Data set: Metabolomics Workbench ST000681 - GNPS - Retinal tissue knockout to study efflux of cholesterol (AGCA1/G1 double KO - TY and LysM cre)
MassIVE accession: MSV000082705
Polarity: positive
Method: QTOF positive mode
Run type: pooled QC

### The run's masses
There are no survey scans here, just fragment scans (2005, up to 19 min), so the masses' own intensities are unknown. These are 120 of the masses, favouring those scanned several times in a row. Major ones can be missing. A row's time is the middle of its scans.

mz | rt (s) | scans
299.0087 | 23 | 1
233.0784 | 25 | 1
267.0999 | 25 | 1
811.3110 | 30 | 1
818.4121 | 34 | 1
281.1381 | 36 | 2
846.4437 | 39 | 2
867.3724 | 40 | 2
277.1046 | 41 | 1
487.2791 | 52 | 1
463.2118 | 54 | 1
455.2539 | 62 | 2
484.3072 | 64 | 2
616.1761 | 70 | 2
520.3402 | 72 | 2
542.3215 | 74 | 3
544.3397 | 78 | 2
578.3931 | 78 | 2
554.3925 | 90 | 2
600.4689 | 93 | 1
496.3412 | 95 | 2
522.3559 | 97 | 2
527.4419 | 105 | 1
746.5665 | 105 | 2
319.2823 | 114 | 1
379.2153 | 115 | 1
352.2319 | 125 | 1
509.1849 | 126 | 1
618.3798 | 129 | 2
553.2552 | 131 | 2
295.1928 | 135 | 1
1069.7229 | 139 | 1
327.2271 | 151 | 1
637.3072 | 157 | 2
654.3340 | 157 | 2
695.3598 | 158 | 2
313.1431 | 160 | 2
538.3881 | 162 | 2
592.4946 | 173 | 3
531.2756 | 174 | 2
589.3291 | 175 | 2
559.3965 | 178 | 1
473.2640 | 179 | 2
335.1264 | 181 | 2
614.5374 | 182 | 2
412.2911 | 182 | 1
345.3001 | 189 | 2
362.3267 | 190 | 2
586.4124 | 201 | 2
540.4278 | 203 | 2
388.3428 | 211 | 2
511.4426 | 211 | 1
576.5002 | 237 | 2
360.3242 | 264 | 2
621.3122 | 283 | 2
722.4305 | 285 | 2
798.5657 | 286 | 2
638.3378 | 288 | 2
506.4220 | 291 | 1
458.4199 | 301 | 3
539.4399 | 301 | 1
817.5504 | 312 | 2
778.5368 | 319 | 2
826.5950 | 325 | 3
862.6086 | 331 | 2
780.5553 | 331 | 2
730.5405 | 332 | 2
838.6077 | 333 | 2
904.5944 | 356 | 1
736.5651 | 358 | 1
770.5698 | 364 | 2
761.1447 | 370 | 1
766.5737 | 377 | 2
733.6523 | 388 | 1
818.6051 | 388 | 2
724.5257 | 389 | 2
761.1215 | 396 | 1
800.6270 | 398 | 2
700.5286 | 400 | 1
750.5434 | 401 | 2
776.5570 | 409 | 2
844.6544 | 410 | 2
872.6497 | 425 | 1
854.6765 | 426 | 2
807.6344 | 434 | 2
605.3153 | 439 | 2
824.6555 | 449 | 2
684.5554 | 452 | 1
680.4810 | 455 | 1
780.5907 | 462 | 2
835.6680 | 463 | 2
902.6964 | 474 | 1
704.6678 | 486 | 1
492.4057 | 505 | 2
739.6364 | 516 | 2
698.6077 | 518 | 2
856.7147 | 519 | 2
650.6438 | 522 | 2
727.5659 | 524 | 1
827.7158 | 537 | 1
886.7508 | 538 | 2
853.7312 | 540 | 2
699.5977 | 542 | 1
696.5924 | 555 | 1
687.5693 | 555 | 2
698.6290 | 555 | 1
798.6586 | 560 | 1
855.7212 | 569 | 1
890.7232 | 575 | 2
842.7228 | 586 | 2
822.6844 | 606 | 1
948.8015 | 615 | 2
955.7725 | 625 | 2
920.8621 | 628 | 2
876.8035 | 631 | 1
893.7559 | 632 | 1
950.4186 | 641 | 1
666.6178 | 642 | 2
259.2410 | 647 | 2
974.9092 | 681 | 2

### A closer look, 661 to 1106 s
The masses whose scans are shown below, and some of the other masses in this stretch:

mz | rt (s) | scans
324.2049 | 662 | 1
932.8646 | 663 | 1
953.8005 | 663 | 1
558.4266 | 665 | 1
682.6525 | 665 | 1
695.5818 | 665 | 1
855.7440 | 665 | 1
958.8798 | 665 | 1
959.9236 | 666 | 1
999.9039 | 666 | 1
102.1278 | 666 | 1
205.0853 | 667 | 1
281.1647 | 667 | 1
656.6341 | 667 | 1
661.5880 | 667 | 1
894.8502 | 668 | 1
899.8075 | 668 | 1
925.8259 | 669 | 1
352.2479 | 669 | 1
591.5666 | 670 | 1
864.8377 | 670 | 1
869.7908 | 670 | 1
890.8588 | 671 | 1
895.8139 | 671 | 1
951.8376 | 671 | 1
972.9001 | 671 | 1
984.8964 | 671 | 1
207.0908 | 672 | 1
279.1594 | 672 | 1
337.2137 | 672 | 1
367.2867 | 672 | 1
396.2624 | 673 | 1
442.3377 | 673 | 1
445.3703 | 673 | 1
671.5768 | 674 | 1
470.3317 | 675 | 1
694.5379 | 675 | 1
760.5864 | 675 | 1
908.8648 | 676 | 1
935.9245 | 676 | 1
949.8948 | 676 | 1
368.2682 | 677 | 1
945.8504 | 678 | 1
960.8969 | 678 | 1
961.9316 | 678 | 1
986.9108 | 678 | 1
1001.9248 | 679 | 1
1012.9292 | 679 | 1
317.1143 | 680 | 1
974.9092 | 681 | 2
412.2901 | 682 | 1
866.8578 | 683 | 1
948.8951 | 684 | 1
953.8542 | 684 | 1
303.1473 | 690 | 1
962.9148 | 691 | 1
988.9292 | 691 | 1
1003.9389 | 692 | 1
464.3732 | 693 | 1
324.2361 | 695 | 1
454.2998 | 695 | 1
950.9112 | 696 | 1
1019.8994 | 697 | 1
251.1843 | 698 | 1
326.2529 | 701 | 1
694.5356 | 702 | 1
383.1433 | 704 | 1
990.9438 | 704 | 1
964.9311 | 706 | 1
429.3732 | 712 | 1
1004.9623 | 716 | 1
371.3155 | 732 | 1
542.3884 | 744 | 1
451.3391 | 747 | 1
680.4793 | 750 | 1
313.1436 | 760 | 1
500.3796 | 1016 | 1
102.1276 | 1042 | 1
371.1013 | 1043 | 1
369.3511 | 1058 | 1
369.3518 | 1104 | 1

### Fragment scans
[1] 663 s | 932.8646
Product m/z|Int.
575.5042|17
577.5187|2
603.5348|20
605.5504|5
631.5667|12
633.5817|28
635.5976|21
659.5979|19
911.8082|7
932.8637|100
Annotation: triacylglycerol; TG 56:2; C59H110O6; [M+NH4]+. Only the total of carbons and double bonds is known.
Peaks:
- 575.5042: C37H67O4+
- 577.5187: C37H69O4+
- 603.5348: C39H71O4+
- 605.5504: C39H73O4+
- 631.5667: C41H75O4+
- 633.5817: C41H77O4+
- 635.5976: C41H79O4+
- 659.5979: C43H79O4+
- 932.8637: precursor

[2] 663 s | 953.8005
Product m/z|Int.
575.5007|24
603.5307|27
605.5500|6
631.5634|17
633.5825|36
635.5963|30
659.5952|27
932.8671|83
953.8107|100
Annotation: Elutes with scan 1, and the two masses fit one molecule, C59H110O6, as [M+NH4]+ there and [M+K]+ here. That would make the ion C59H110KO6+.
Peaks:
- 575.5007: C37H67O4+
- 603.5307: C39H71O4+
- 605.5500: C39H73O4+
- 631.5634: C41H75O4+
- 633.5825: C41H77O4+
- 635.5963: C41H79O4+
- 659.5952: C43H79O4+

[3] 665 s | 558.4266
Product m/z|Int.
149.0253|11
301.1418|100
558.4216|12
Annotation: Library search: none. Ranked ion formulas (unconfirmed): C33H56N3O4+ 0.09.

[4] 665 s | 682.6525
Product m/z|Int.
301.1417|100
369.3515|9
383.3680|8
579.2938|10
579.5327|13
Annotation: Likely formula C46H80O2 ([M+NH4]+, ion C46H84NO2+). Much of the strong signal is not assigned to this ion.

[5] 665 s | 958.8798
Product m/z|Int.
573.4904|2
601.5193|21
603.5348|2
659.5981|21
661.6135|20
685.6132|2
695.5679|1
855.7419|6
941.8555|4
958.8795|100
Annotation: Level 3: TG 58:3 | C61H112O6 | [M+NH4]+.
Peaks:
- 573.4904: C37H65O4+
- 601.5193: C39H69O4+
- 603.5348: C39H71O4+
- 659.5981: C43H79O4+
- 661.6135: C43H81O4+
- 685.6132: C45H81O4+
- 941.8555: C61H113O6+ (NH3 lost)
- 958.8795: precursor

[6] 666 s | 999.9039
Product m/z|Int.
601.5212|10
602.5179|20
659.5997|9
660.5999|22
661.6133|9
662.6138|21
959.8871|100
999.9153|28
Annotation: Best ion formula, uncertain: C63H119N2O6+. This ion alone may not settle the call. (p = 0.89).
Peaks:
- 601.5212: C39H69O4+
- 659.5997: C43H79O4+
- 661.6133: C43H81O4+
- 959.8871: C61H117NO6+•
- 999.9153: precursor

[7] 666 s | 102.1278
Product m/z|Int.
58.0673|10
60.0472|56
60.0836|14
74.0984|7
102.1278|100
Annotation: Best ion formula, uncertain: C6H16N+.

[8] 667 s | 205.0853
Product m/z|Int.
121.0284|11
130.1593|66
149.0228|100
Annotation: Tentatively Monobutyl phthalate, CCCCOC(=O)c1ccccc1C(=O)O (C12H14O4, [M+H-H2O]+). (p = 0.52). Likely class: Benzene and substituted derivatives.
Ranked candidates for C12H14O4 [M+H-H2O]+:
- 0.52 Monobutyl phthalate, CCCCOC(=O)c1ccccc1C(=O)O
- 0.48 something else
Peaks:
- 121.0284: C7H5O2+ (C5H8O lost)
- 149.0228: C8H5O3+ (C4H8 lost)

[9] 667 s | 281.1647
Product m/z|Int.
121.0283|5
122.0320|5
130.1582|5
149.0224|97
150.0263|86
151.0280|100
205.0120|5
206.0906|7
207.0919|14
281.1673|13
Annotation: Best ion formula, uncertain: C16H23O4+. The selected precursor is its M+2 isotope peak.

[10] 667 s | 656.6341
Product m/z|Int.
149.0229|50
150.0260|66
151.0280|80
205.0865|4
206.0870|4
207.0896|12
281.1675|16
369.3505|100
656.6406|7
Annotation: Level 3: CE 17:0 | C44H78O2 | [M+NH4]+.
Peaks:
- 369.3505: C27H45+
- 656.6406: precursor

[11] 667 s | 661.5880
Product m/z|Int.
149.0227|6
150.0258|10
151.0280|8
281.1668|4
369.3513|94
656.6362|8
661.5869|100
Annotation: Appears at about the same time as scan 10, and the two masses fit one molecule, C44H78O2, as [M+NH4]+ there and [M+Na]+ here. Going by this scan only: [M+Na]+ of C44H78O2; a weak lead is CCCCCCCCCCCCCCCCC(=O)OC1CCC2(C)C(=CCC3C2CCC2(C)C(C(C)CCCC(C)C)CCC32)C1 or something close to it. This ion alone may not settle the call. (p = 0.69).
Peaks:
- 369.3513: C27H45+
- 661.5869: precursor

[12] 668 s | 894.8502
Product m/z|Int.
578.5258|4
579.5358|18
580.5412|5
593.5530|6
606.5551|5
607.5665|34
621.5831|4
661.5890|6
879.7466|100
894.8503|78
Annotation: [M+NH4]+ of TG 53:0, C56H108O6 (rule-based lipid annotation). Only the total of carbons and double bonds is known.
Peaks:
- 579.5358: C37H71O4+
- 593.5530: C38H73O4+
- 607.5665: C39H75O4+
- 621.5831: C40H77O4+
- 894.8503: precursor

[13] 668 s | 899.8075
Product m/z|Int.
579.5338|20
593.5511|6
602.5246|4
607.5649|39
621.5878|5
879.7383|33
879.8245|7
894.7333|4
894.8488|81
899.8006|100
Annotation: Appears at about the same time as scan 12, and the two masses fit one molecule, C56H108O6, as [M+NH4]+ there and [M+Na]+ here. So this ion is probably C56H108NaO6+.

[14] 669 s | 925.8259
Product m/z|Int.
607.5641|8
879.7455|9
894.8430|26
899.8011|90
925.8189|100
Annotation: Best ion formula, uncertain: C60H109O6+.
Peaks:
- 607.5641: C39H75O4+
- 899.8011: C58H107O6+ (C2H2 lost)
- 925.8189: precursor

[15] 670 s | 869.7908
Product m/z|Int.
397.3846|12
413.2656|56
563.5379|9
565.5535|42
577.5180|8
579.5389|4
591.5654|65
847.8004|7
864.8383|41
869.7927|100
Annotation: Best ion formula, uncertain: C55H106NaO5+.
Peaks:
- 397.3846: C29H49+
- 565.5535: C37H73O3+
- 591.5654: C37H76NaO3+
- 869.7927: precursor

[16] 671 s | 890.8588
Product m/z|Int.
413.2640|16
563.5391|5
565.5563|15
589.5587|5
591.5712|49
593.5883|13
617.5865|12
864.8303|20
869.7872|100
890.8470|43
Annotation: Best ion formula, uncertain: C57H112NO5+.

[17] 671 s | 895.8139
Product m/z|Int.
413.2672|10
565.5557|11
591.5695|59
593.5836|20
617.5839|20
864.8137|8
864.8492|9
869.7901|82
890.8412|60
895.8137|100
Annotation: Best ion formula, uncertain: C57H108NaO5+.
Peaks:
- 565.5557: C37H73O3+
- 593.5836: C39H77O3+
- 895.8137: precursor

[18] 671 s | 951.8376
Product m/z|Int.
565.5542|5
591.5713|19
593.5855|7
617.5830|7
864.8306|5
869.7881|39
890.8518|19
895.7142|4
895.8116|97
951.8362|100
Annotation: Best ion formula, uncertain: C60H112NaO6+.
Peaks:
- 565.5542: C37H73O3+
- 593.5855: C39H77O3+
- 869.7881: C55H106NaO5+ (C5H6O lost)
- 951.8362: precursor

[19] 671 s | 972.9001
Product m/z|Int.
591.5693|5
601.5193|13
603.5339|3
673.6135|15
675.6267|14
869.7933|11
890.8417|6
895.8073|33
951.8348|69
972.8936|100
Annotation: Level 3: TG 59:3 | C62H114O6 | [M+NH4]+.
Peaks:
- 591.5693: C39H75O3+
- 601.5193: C39H69O4+
- 603.5339: C39H71O4+
- 673.6135: C44H81O4+
- 675.6267: C44H83O4+
- 869.7933: C57H105O5+
- 895.8073: C59H107O5+
- 972.8936: precursor

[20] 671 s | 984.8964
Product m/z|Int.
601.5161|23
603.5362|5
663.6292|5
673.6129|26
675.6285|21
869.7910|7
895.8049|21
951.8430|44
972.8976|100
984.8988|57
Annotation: Ion formula C63H118NO6+; adduct and structure open. (p = 0.99). Likely class: Glycerolipids.
Peaks:
- 601.5161: C39H69O4+
- 603.5362: C39H71O4+
- 663.6292: C43H83O4+
- 673.6129: C44H81O4+
- 675.6285: C44H83O4+
- 869.7910: C57H105O5+
- 895.8049: C59H107O5+ (C4H11NO lost)
- 984.8988: precursor

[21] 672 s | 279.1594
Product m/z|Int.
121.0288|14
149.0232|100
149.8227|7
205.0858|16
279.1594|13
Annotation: [M+H]+ of C16H22O4; probably Dibutyl phthalate, CCCCOC(=O)c1ccccc1C(=O)OCCCC or a near isomer. (p = 0.75). Likely class: Benzene and substituted derivatives.
Peaks:
- 121.0288: C7H5O2+
- 149.0232: C8H5O3+
- 205.0858: C12H13O3+ (C4H10O lost)
- 279.1594: precursor

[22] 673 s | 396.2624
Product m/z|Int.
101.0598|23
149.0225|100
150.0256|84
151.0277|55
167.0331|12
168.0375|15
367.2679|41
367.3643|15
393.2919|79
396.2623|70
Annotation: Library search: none. No confident formula.

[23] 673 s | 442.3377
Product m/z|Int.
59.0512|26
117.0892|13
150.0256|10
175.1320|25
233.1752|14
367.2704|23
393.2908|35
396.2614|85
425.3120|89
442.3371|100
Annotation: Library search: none. No confident formula. Neutral losses: NH3 to 425.3120.

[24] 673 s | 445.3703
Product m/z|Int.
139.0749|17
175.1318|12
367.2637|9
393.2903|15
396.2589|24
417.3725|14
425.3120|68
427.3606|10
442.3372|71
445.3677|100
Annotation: Best ion formula, uncertain: C29H49O3+. The call may need more than this one scan. Much of the strong signal is not assigned to this ion.

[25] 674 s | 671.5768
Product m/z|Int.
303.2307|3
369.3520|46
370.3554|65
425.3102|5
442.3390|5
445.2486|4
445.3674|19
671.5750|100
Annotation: A weak lead: CE 18:2, C45H76O2, [M+Na]+. (p = 0.51).
Peaks:
- 369.3520: C27H45+
- 671.5750: precursor

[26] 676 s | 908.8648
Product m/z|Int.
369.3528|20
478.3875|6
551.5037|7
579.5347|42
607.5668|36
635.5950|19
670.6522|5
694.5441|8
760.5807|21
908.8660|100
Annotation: Lipid: TG 54:0 (C57H110O6, [M+NH4]+). Sum composition; the individual chains are not resolved.
Peaks:
- 369.3528: C27H45+
- 478.3875: C29H52NO4+
- 551.5037: C35H67O4+
- 579.5347: C37H71O4+
- 607.5668: C39H75O4+
- 635.5950: C41H79O4+
- 908.8660: precursor

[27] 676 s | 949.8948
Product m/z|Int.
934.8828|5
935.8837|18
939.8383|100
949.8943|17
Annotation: Ion formula C59H117N2O6+; adduct and structure open. This ion alone may not settle the call. Much of the strong signal is not assigned to this ion.

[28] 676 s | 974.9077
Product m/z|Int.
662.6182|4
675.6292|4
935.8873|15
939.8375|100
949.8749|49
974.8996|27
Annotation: Best ion formula, uncertain: C62H120NO6+. A better scan would help confirm this. Much of the strong signal is not assigned to this ion.

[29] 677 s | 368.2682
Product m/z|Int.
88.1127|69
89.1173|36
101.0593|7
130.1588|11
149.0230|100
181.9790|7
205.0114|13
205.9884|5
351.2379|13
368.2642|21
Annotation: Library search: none. No confident formula. By mass alone: 130.1588 C8H20N+, 88.1127 C5H14N+.

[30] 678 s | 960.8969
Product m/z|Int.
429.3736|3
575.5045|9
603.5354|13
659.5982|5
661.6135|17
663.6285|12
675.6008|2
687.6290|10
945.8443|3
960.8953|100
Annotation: [M+NH4]+ of TG 58:2, C61H114O6 (rule-based lipid annotation).
Peaks:
- 429.3736: C29H49O2+
- 575.5045: C37H67O4+
- 603.5354: C39H71O4+
- 659.5982: C43H79O4+
- 661.6135: C43H81O4+
- 663.6285: C43H83O4+
- 687.6290: C45H83O4+
- 960.8953: precursor

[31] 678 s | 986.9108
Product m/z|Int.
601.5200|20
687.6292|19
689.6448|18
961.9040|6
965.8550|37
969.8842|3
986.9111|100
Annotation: [M+NH4]+ of TG 60:3, C63H116O6 (rule-based lipid annotation). Only the total of carbons and double bonds is known.
Peaks:
- 601.5200: C39H69O4+
- 687.6292: C45H83O4+
- 689.6448: C45H85O4+
- 969.8842: C63H117O6+ (NH3 lost)
- 986.9111: precursor

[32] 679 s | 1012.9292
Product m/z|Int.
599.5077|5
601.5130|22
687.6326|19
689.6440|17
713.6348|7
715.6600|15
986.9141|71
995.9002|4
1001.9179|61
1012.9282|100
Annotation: Ion formula C65H122NO6+; adduct and structure open. (p = 1.00). Likely class: Glycerolipids.
Peaks:
- 689.6440: C45H85O4+
- 715.6600: C47H87O4+
- 986.9141: C63H120NO6+ (C2H2 lost)
- 995.9002: C65H119O6+ (NH3 lost)
- 1012.9282: precursor

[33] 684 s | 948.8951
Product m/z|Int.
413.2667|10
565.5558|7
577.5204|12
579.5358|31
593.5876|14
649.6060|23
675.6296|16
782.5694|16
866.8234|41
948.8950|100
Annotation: Lipid: TG 57:1 (C60H114O6, [M+NH4]+).
Peaks:
- 565.5558: C37H73O3+
- 577.5204: C37H69O4+
- 579.5358: C37H71O4+
- 593.5876: C39H77O3+
- 675.6296: C44H83O4+
- 948.8950: precursor

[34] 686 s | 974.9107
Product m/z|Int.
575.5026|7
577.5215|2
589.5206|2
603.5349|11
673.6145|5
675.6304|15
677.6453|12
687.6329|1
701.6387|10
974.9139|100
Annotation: Lipid: TG 59:2 (C62H116O6, [M+NH4]+). Sum composition; the individual chains are not resolved.
Peaks:
- 575.5026: C37H67O4+
- 577.5215: C37H69O4+
- 589.5206: C38H69O4+
- 603.5349: C39H71O4+
- 673.6145: C44H81O4+
- 675.6304: C44H83O4+
- 677.6453: C44H85O4+
- 974.9139: precursor

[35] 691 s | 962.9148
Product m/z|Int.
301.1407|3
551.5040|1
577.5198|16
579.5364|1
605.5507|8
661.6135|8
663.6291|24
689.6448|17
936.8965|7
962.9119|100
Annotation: Ion formula C61H120NO6+; adduct and structure open. (p = 1.00). Likely class: Glycerolipids.
Peaks:
- 551.5040: C35H67O4+
- 577.5198: C37H69O4+
- 579.5364: C37H71O4+
- 605.5507: C39H73O4+
- 661.6135: C43H81O4+
- 663.6291: C43H83O4+
- 689.6448: C45H85O4+
- 936.8965: C59H118NO6+ (C2H2 lost)
- 962.9119: precursor

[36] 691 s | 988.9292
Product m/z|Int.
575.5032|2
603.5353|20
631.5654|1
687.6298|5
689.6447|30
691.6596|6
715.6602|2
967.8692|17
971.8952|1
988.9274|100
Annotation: [M+NH4]+ of TG 60:2, C63H118O6 (rule-based lipid annotation). Sum composition; the individual chains are not resolved.
Peaks:
- 575.5032: C37H67O4+
- 603.5353: C39H71O4+
- 631.5654: C41H75O4+
- 687.6298: C45H83O4+
- 689.6447: C45H85O4+
- 691.6596: C45H87O4+
- 715.6602: C47H87O4+
- 971.8952: C63H119O6+ (NH3 lost)
- 988.9274: precursor

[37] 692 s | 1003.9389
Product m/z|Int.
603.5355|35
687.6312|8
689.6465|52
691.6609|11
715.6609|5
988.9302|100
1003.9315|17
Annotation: Ion formula C63H123N2O6+; adduct and structure open. This ion alone may not settle the call.

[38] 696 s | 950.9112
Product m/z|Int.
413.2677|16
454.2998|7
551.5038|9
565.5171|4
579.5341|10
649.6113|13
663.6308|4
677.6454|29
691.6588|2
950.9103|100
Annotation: Lipid: TG 57:0 (C60H116O6, [M+NH4]+). Sum composition; the individual chains are not resolved.
Peaks:
- 551.5038: C35H67O4+
- 565.5171: C36H69O4+
- 579.5341: C37H71O4+
- 649.6113: C42H81O4+
- 663.6308: C43H83O4+
- 677.6454: C44H85O4+
- 691.6588: C45H87O4+
- 950.9103: precursor

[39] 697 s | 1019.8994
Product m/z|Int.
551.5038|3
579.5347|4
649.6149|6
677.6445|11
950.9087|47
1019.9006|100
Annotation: Ion formula C65H120NaO6+; adduct and structure open. This ion alone may not settle the call.

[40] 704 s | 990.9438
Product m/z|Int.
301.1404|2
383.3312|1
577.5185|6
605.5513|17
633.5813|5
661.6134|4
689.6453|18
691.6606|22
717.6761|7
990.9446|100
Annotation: [M+NH4]+ of TG 60:1, C63H120O6 (rule-based lipid annotation).
Peaks:
- 383.3312: C27H43O+
- 577.5185: C37H69O4+
- 605.5513: C39H73O4+
- 633.5813: C41H77O4+
- 661.6134: C43H81O4+
- 689.6453: C45H85O4+
- 691.6606: C45H87O4+
- 717.6761: C47H89O4+
- 990.9446: precursor

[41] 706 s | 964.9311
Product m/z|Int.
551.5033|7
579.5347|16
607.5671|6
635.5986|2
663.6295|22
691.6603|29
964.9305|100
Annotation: Level 3: TG 58:0 | C61H118O6 | [M+NH4]+.
Peaks:
- 551.5033: C35H67O4+
- 579.5347: C37H71O4+
- 607.5671: C39H75O4+
- 635.5986: C41H79O4+
- 663.6295: C43H83O4+
- 691.6603: C45H87O4+
- 964.9305: precursor

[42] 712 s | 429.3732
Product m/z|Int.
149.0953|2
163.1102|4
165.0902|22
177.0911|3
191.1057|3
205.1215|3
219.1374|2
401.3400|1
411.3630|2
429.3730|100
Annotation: Ion formula C29H49O2+; adduct and structure open. (p = 0.99). Likely class: Prenol lipids.
Peaks:
- 149.0953: C10H13O+
- 165.0902: C10H13O2+
- 177.0911: C11H13O2+
- 191.1057: C12H15O2+
- 205.1215: C13H17O2+
- 219.1374: C14H19O2+
- 401.3400: C27H45O2+ (C2H4 lost)
- 411.3630: C29H47O+ (H2O lost)
- 429.3730: precursor

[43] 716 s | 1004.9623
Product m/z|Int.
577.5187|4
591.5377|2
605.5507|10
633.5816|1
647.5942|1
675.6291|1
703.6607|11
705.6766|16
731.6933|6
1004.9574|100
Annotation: [M+NH4]+ of TG 61:1, C64H122O6 (rule-based lipid annotation).
Peaks:
- 577.5187: C37H69O4+
- 591.5377: C38H71O4+
- 605.5507: C39H73O4+
- 633.5816: C41H77O4+
- 647.5942: C42H79O4+
- 675.6291: C44H83O4+
- 703.6607: C46H87O4+
- 705.6766: C46H89O4+
- 731.6933: C48H91O4+
- 1004.9574: precursor

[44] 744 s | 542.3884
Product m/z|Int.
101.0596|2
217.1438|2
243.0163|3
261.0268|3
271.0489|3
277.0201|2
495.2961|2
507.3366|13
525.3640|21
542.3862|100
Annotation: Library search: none. Ranked ion formulas (unconfirmed): C26H56NO10+ 0.22.

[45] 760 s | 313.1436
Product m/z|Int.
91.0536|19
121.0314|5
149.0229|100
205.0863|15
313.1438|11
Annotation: Ion formula C19H21O4+; adduct and structure open. (p = 1.00). Likely class: Benzene and substituted derivatives.
Peaks:
- 91.0536: C7H7+
- 149.0229: C8H5O3+
- 205.0863: C12H13O3+
- 313.1438: precursor

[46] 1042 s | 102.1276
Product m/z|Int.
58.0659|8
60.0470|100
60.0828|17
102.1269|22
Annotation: Best ion formula, uncertain: C6H16N+. Much of the strong signal is not assigned to this ion.

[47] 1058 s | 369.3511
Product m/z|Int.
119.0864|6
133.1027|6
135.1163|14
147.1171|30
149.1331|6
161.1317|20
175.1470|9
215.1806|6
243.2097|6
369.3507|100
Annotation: Ion formula C27H45+; adduct and structure open. (p = 1.00). Likely class: Steroids and steroid derivatives.
Peaks:
- 119.0864: C9H11+
- 135.1163: C10H15+
- 147.1171: C11H15+
- 149.1331: C11H17+
- 161.1317: C12H17+
- 175.1470: C13H19+
- 215.1806: C16H23+
- 243.2097: C18H27+
- 369.3507: precursor

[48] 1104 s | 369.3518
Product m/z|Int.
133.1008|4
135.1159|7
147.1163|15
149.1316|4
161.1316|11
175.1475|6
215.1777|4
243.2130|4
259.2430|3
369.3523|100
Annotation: Ion formula C27H45+; adduct and structure open. (p = 1.00). Likely class: Steroids and steroid derivatives.
Peaks:
- 133.1008: C10H13+
- 135.1159: C10H15+
- 147.1163: C11H15+
- 149.1316: C11H17+
- 161.1316: C12H17+
- 175.1475: C13H19+
- 259.2430: C19H31+
- 369.3523: precursor

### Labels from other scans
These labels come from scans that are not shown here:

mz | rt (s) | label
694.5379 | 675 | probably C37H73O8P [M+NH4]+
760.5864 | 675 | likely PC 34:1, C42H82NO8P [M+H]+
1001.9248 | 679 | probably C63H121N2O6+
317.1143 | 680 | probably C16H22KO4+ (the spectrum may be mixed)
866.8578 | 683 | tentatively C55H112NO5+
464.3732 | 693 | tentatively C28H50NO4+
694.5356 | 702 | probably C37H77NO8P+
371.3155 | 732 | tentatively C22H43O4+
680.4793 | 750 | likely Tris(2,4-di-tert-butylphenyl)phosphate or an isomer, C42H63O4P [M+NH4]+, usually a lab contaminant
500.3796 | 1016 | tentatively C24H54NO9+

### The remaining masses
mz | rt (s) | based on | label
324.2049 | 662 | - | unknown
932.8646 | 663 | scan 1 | TG 56:2, C59H110O6 [M+NH4]+
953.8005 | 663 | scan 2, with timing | probably [M+K]+ of the molecule that gives 932.8646 (TG 56:2)
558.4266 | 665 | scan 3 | unknown
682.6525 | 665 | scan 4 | probably C46H80O2 [M+NH4]+ (the spectrum may be mixed)
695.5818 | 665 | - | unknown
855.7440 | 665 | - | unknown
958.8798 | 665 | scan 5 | TG 58:3, C61H112O6 [M+NH4]+
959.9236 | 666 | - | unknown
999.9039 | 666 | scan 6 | tentatively C63H119N2O6+
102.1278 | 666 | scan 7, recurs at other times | tentatively C6H16N+ (perhaps background, or a peak's tail)
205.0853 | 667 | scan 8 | tentatively Monobutyl phthalate, C12H14O4 [M+H-H2O]+, usually a lab contaminant
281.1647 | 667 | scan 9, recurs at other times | perhaps an isotope peak of C16H23O4+ (perhaps background, or a peak's tail)
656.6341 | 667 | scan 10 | CE 17:0, C44H78O2 [M+NH4]+
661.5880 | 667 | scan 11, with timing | tentatively CCCCCCCCCCCCCCCCC(=O)OC1CCC2(C)C(=CCC3C2CCC2(C)C(C(C)CCCC(C)C)CCC32)C1 or an isomer, C44H78O2 [M+Na]+, often an added standard, though it may just be [M+Na]+ of the molecule that gives 656.6341 (CE 17:0)
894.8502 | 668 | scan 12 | TG 53:0, C56H108O6 [M+NH4]+
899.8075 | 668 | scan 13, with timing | probably [M+Na]+ of the molecule that gives 894.8502 (TG 53:0)
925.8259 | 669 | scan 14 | tentatively C60H109O6+
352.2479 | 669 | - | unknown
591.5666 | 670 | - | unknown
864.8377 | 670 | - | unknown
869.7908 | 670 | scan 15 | tentatively C55H106NaO5+
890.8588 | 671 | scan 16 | tentatively C57H112NO5+
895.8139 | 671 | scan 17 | tentatively C57H108NaO5+
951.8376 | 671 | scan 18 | tentatively C60H112NaO6+
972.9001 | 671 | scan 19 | TG 59:3, C62H114O6 [M+NH4]+
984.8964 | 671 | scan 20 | C63H118NO6+
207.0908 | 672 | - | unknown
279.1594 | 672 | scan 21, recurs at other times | likely Dibutyl phthalate or an isomer, C16H22O4 [M+H]+, usually a lab contaminant (perhaps background, or a peak's tail)
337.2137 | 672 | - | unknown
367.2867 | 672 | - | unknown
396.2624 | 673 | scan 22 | unknown
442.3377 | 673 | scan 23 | unknown
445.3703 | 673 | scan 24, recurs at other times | tentatively C29H49O3+ (the spectrum may be mixed) (perhaps background, or a peak's tail)
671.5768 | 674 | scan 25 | tentatively CE 18:2, C45H76O2 [M+Na]+
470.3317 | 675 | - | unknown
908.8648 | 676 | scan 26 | TG 54:0, C57H110O6 [M+NH4]+
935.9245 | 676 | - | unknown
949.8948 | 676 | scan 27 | probably C59H117N2O6+ (the spectrum may be mixed)
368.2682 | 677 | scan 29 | unknown
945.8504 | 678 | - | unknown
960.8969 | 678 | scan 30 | TG 58:2, C61H114O6 [M+NH4]+
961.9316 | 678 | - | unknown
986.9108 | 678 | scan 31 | TG 60:3, C63H116O6 [M+NH4]+
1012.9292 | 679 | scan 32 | C65H122NO6+
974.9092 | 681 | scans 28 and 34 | TG 59:2, C62H116O6 [M+NH4]+
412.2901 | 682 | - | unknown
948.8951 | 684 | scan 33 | TG 57:1, C60H114O6 [M+NH4]+
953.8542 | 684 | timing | probably [M+Na]+ of the molecule that gives 948.8951 (TG 57:1)
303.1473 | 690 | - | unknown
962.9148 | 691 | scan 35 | C61H120NO6+
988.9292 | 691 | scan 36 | TG 60:2, C63H118O6 [M+NH4]+
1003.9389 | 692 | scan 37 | probably C63H123N2O6+
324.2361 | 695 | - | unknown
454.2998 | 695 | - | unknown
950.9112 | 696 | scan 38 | TG 57:0, C60H116O6 [M+NH4]+
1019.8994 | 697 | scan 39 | probably C65H120NaO6+
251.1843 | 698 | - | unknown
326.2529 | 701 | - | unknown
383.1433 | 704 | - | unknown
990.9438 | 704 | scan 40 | TG 60:1, C63H120O6 [M+NH4]+
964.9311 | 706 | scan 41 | TG 58:0, C61H118O6 [M+NH4]+
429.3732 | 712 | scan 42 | C29H49O2+
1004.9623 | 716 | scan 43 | TG 61:1, C64H122O6 [M+NH4]+
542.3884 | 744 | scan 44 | unknown
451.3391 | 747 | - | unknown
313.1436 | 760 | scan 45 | C19H21O4+
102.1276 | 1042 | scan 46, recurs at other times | tentatively C6H16N+ (the spectrum may be mixed) (perhaps background, or a peak's tail)
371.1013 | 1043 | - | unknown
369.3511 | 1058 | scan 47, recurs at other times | C27H45+ (perhaps background, or a peak's tail)
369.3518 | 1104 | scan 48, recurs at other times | C27H45+ (perhaps background, or a peak's tail)

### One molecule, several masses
- At 663 s, 2 masses probably come from one molecule, TG 56:2 (C59H110O6): 932.8646 [M+NH4]+ and 953.8005 [M+K]+.
- At 668 s, 2 masses probably come from one molecule, TG 53:0 (C56H108O6): 894.8502 [M+NH4]+ and 899.8075 [M+Na]+.
- At 684 s, 2 masses probably come from one molecule, TG 57:1 (C60H114O6): 948.8951 [M+NH4]+ and 953.8542 [M+Na]+.